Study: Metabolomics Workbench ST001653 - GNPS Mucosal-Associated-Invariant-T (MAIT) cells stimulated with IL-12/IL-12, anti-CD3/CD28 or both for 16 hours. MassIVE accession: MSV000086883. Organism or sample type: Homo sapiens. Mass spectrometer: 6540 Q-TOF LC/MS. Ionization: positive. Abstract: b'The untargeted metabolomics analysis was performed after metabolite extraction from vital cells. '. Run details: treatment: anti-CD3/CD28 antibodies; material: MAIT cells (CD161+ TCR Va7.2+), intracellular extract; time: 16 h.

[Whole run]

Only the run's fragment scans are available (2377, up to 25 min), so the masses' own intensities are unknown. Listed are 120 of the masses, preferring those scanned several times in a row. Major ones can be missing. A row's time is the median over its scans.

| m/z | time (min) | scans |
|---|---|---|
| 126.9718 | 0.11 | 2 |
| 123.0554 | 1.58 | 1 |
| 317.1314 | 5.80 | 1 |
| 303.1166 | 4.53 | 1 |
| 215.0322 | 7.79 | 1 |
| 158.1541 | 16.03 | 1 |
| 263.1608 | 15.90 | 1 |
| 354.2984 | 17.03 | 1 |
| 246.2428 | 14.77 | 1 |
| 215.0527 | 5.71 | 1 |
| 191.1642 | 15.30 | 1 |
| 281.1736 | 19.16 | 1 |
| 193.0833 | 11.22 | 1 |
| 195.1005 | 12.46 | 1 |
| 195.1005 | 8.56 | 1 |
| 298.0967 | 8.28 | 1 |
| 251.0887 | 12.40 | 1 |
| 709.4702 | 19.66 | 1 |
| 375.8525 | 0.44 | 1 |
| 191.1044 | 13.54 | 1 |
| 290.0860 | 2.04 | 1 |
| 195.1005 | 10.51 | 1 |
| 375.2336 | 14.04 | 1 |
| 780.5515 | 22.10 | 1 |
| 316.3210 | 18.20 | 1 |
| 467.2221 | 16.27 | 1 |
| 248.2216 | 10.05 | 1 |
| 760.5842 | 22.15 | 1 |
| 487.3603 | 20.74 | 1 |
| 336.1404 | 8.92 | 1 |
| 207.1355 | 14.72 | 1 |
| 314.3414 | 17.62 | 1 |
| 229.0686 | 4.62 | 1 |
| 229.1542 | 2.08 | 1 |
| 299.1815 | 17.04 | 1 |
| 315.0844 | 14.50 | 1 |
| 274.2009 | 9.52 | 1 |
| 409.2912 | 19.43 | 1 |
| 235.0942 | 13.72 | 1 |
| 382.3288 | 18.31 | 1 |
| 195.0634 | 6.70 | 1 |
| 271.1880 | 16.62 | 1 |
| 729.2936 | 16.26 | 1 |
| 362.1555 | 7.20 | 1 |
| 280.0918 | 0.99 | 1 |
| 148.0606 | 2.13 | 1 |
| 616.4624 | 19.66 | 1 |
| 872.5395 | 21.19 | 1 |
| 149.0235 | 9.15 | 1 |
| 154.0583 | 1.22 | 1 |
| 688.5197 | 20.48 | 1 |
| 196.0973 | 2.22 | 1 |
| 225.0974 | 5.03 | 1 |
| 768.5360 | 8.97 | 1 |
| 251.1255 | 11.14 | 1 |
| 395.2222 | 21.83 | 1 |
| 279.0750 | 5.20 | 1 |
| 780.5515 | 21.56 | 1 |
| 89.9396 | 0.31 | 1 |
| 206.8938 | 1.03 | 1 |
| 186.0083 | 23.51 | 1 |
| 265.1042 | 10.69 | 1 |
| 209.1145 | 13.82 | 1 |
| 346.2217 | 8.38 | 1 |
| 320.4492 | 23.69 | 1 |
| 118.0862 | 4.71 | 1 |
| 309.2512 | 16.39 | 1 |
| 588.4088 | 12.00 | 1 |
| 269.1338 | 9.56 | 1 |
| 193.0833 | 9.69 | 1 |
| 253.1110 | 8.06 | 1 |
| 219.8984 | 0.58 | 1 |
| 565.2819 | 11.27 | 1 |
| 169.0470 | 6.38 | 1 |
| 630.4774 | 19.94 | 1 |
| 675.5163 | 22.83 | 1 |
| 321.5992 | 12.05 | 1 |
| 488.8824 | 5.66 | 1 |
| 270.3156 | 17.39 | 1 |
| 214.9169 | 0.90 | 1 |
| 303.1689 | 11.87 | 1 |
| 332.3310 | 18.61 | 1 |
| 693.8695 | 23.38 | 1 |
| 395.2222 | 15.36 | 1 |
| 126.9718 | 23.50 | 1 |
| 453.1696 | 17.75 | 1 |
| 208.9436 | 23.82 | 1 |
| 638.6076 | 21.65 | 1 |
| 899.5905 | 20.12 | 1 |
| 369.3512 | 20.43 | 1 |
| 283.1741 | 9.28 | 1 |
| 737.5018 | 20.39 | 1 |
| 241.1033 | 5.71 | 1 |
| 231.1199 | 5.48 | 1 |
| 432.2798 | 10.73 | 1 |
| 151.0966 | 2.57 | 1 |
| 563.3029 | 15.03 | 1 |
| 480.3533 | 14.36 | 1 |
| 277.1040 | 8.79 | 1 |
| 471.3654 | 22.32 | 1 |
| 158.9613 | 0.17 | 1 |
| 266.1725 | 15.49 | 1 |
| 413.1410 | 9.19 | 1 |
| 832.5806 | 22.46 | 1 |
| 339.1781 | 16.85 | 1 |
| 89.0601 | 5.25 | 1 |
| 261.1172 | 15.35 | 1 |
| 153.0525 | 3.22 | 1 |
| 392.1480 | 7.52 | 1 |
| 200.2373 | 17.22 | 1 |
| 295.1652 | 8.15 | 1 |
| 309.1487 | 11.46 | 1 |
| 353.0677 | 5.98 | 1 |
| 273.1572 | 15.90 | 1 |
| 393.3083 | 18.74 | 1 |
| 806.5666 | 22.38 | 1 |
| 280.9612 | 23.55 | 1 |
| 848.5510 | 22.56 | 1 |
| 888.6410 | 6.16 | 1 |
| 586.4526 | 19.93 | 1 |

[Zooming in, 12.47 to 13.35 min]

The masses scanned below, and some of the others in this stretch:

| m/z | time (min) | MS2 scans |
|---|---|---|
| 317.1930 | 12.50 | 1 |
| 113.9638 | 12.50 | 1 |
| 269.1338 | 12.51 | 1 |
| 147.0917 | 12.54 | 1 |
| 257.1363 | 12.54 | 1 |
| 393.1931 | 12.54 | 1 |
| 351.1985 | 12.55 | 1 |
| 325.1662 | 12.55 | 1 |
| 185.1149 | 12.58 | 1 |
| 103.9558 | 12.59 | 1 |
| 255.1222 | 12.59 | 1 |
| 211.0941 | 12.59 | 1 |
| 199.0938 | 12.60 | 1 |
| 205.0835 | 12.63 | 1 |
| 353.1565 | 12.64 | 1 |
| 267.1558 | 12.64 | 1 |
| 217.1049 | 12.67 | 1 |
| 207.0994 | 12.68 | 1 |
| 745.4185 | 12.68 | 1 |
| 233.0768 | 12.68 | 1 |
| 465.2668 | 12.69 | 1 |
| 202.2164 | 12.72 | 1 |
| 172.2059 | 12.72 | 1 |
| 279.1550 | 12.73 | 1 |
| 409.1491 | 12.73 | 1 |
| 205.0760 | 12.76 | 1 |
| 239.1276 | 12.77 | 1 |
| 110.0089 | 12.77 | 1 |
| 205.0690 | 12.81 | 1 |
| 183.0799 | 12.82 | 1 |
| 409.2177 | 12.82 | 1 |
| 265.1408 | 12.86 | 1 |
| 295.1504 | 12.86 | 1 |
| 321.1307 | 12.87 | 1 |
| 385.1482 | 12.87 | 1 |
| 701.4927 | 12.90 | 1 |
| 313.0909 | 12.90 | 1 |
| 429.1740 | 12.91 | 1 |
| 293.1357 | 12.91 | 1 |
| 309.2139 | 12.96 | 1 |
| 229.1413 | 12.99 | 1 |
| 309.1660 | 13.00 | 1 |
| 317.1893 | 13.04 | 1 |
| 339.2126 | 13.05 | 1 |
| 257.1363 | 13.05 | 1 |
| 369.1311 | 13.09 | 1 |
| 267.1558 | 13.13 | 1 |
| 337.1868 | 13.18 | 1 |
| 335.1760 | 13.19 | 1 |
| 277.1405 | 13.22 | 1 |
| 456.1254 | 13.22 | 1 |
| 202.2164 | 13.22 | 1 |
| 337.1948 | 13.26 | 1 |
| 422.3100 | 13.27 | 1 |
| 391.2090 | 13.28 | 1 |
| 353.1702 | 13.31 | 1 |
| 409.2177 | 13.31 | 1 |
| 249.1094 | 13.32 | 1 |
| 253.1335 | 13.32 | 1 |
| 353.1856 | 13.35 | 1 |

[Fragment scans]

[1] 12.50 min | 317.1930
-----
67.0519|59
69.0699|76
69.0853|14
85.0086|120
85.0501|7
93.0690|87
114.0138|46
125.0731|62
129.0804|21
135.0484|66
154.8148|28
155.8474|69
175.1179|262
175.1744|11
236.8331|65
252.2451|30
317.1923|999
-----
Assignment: By mass alone: 93.0690 C7H9+, 69.0699 C5H9+.

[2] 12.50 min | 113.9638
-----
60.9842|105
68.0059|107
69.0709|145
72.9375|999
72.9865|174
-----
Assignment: Likely inorganic or metal-containing ion. Estimated probability 0.65.

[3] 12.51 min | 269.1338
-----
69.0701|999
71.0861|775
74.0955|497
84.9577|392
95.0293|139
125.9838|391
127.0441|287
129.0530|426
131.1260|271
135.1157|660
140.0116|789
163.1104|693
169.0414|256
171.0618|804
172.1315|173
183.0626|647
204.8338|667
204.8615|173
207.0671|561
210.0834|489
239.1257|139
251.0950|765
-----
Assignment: By mass alone: 74.0955 C4H12N+, 71.0861 C5H11+, 69.0701 C5H9+.

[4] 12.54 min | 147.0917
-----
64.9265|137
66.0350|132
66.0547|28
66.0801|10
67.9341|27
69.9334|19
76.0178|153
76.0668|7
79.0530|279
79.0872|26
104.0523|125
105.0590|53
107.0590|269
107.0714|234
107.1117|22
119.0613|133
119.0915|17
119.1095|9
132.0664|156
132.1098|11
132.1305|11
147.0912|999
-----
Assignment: Tentative composition C9H11N2+. This scan alone may not settle the call.

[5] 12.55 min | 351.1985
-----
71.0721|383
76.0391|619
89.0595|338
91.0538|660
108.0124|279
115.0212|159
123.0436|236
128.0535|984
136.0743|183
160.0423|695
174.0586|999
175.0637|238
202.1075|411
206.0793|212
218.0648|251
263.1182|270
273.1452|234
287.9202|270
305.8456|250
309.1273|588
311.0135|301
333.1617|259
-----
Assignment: By mass alone: 91.0538 C7H7+, 89.0595 C4H9O2+, 76.0391 C2H6NO2+.

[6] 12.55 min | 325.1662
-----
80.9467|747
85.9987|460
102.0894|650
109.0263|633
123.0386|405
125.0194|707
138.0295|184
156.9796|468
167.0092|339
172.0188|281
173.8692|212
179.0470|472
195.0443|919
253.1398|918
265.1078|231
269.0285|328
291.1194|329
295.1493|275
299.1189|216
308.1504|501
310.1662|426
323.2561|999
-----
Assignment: By mass alone: 138.0295 C5H4N3O2+.

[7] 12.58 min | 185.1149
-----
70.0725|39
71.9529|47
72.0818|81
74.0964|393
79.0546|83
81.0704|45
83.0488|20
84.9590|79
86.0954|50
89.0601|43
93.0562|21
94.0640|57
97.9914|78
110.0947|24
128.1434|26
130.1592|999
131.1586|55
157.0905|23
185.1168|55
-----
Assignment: Tentative composition C8H18NaO3+. This ion alone may not settle the call. Some main peaks are unassigned, so the spectrum may be mixed.

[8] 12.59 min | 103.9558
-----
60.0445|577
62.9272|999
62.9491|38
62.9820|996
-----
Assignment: Likely inorganic or metal-containing ion. This scan alone may not settle the call. Estimated probability 0.78.

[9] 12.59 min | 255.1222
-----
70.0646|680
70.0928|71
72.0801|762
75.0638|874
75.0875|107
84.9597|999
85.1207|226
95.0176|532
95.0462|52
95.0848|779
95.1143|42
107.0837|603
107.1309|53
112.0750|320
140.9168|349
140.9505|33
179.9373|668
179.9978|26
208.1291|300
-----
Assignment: By mass alone: 95.0848 C7H11+, 72.0801 C4H10N+, 70.0646 C4H8N+.

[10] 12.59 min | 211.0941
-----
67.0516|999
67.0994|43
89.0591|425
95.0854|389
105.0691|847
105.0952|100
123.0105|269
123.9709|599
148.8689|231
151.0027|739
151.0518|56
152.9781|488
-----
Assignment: Tentative composition C9H16NaO4+. Estimated probability 0.63.
Peak assignments: m/z 105.0691 C8H9+; m/z 95.0854 C7H11+; m/z 89.0591 C4H9O2+
Ranked candidates for C9H16O4 [M+Na]+: Diethyl glutarate, CCOC(=O)CCCC(=O)OCC (0.32); something else (0.68)

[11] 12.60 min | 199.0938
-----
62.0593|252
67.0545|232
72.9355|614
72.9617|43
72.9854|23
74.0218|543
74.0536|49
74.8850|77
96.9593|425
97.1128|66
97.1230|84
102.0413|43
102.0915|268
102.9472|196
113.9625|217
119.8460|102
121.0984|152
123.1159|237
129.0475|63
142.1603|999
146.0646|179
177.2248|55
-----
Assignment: By mass alone: 123.1159 C9H15+, 62.0593 C2H8NO+.

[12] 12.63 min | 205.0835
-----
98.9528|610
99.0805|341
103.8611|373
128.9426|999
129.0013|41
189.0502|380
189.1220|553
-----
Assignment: Tentative composition C10H14NaO3+. This scan alone may not settle the call. Some main peaks are unassigned, so the spectrum may be mixed.

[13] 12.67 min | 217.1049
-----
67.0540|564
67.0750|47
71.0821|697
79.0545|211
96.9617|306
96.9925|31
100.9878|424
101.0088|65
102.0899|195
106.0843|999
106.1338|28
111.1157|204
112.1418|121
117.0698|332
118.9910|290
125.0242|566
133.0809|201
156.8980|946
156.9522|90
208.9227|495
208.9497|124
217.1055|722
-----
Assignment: By mass alone: 117.0698 C9H9+, 79.0545 C6H7+, 67.0540 C5H7+.

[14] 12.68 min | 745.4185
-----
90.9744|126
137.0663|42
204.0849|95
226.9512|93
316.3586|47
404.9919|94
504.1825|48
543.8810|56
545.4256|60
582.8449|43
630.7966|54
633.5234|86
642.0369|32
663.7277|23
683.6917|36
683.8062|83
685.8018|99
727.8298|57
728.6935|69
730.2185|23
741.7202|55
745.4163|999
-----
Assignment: Ion formula C32H66NaO17+; adduct and structure open. This ion alone may not settle the call.

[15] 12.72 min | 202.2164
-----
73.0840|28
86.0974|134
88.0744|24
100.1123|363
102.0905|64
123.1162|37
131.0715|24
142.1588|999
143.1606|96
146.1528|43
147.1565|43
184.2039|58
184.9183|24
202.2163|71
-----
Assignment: Tentative composition C12H28NO+. The call may need more than this one scan. Estimated probability 0.79.
Peak assignments: m/z 202.2163 precursor; m/z 142.1588 C9H20N+ (C3H8O lost); m/z 102.0905 C5H12NO+; m/z 100.1123 C6H14N+

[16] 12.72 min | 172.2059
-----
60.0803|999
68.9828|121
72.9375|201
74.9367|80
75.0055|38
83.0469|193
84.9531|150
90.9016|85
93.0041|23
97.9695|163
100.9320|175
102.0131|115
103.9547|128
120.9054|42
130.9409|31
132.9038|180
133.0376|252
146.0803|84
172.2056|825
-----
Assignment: C11H26N+; most likely C11H25N as [M+H]+. No structure assigned.

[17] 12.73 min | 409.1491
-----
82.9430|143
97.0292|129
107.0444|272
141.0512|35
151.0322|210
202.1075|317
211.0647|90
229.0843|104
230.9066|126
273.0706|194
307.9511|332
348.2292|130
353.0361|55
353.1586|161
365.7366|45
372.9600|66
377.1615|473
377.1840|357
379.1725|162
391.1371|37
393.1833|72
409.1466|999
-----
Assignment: Neutral losses: C6H12O6 to 229.0843. By mass alone: 97.0292 C5H5O2+.

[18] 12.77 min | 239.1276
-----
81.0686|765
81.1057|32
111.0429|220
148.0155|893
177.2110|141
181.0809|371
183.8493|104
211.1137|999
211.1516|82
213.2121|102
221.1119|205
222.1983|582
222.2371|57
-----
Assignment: Tentative composition C13H19O4+. The call may need more than this one scan. Some main peaks are unassigned, so the spectrum may be mixed.

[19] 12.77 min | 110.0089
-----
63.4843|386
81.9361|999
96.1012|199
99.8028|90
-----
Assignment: Likely inorganic or metal-containing ion. This scan alone may not settle the call. Estimated probability 0.77.

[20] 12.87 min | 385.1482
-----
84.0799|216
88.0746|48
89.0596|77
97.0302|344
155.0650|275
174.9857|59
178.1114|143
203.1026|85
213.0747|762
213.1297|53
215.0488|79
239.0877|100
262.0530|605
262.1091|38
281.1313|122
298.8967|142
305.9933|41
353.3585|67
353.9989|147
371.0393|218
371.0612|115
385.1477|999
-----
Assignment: By mass alone: 89.0596 C4H9O2+, 84.0799 C5H10N+.

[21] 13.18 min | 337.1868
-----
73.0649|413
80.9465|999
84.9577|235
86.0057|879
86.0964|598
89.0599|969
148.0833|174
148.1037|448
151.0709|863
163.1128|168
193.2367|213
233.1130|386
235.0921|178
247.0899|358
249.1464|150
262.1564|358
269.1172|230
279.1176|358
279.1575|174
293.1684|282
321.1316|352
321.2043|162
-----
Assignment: By mass alone: 89.0599 C4H9O2+, 86.0964 C5H12N+, 73.0649 C4H9O+.

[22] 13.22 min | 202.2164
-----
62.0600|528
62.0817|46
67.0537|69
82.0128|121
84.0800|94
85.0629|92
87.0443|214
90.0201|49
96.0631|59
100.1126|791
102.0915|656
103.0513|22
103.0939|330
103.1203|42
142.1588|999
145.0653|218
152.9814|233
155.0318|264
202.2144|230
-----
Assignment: C12H28NO+; most likely C12H27NO as [M+H]+. No structure assigned. Estimated probability 0.91.
Peak assignments: m/z 202.2144 precursor; m/z 142.1588 C9H20N+ (C3H8O lost); m/z 102.0915 C5H12NO+; m/z 100.1126 C6H14N+; m/z 84.0800 C5H10N+; m/z 67.0537 C5H7+; m/z 62.0600 C2H8NO+

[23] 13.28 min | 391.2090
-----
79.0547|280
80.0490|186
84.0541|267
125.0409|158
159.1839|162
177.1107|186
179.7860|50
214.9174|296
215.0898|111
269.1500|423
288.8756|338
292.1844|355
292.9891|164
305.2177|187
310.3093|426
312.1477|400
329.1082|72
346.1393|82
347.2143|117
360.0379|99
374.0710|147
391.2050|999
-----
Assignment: By mass alone: 80.0490 C5H6N+, 79.0547 C6H7+.

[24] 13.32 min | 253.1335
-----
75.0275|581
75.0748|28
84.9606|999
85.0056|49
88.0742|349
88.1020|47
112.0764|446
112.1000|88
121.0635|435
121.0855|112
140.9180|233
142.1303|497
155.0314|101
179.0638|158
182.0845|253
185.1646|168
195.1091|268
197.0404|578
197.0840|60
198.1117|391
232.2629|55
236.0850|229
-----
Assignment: By mass alone: 112.0764 C6H10NO+.

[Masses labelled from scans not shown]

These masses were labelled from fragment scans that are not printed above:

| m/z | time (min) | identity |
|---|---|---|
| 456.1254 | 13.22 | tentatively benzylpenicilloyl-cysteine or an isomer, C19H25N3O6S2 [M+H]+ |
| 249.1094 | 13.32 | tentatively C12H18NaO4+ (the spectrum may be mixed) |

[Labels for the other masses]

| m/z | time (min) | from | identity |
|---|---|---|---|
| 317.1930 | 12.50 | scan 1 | unassigned |
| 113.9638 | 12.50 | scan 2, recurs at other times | probably an inorganic or metal-containing ion (perhaps background, or a peak's tail) |
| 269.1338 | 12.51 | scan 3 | unassigned |
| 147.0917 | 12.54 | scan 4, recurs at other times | tentatively C9H11N2+ (perhaps background, or a peak's tail) |
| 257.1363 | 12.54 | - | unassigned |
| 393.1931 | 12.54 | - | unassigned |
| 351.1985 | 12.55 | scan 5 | unassigned |
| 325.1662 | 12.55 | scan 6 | unassigned |
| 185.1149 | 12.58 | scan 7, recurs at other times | tentatively C8H18NaO3+ (the spectrum may be mixed) (perhaps background, or a peak's tail) |
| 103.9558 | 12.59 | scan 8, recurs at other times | probably an inorganic or metal-containing ion (perhaps background, or a peak's tail) |
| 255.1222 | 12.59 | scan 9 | unassigned |
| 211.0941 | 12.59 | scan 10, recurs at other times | tentatively C9H16NaO4+ (perhaps background, or a peak's tail) |
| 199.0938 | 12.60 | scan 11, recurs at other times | unassigned (perhaps background, or a peak's tail) |
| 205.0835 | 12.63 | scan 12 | tentatively C10H14NaO3+ (the spectrum may be mixed) |
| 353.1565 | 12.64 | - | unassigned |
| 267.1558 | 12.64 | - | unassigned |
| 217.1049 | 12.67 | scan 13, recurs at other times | unassigned (perhaps background, or a peak's tail) |
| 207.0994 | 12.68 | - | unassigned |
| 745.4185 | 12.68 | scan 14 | probably C32H66NaO17+ |
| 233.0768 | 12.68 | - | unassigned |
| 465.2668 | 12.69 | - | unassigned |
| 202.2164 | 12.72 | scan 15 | tentatively C12H28NO+ |
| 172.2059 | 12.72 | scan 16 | probably C11H25N [M+H]+ |
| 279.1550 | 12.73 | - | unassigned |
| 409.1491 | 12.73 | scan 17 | unassigned |
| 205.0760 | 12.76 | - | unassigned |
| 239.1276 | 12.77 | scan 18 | tentatively C13H19O4+ (the spectrum may be mixed) |
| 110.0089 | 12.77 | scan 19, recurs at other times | probably an inorganic or metal-containing ion (perhaps background, or a peak's tail) |
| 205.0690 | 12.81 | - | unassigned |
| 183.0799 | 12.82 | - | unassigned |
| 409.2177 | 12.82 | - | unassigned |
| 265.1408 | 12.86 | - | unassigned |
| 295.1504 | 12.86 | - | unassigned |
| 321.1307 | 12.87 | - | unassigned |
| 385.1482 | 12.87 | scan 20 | unassigned |
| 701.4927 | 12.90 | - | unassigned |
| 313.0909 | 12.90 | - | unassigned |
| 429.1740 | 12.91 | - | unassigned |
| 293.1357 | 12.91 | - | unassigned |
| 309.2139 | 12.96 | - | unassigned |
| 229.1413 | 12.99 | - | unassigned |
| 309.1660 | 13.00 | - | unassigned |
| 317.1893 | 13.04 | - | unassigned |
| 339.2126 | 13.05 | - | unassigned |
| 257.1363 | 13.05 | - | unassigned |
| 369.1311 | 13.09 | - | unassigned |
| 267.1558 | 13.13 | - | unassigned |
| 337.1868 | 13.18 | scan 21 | unassigned |
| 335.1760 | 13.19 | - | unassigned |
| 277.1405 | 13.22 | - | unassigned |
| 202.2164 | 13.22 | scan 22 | probably C12H27NO [M+H]+ |
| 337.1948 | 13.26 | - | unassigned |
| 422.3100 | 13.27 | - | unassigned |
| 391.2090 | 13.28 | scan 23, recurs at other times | unassigned (perhaps background, or a peak's tail) |
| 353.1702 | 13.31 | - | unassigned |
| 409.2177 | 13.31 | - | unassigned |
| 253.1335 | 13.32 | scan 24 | unassigned |
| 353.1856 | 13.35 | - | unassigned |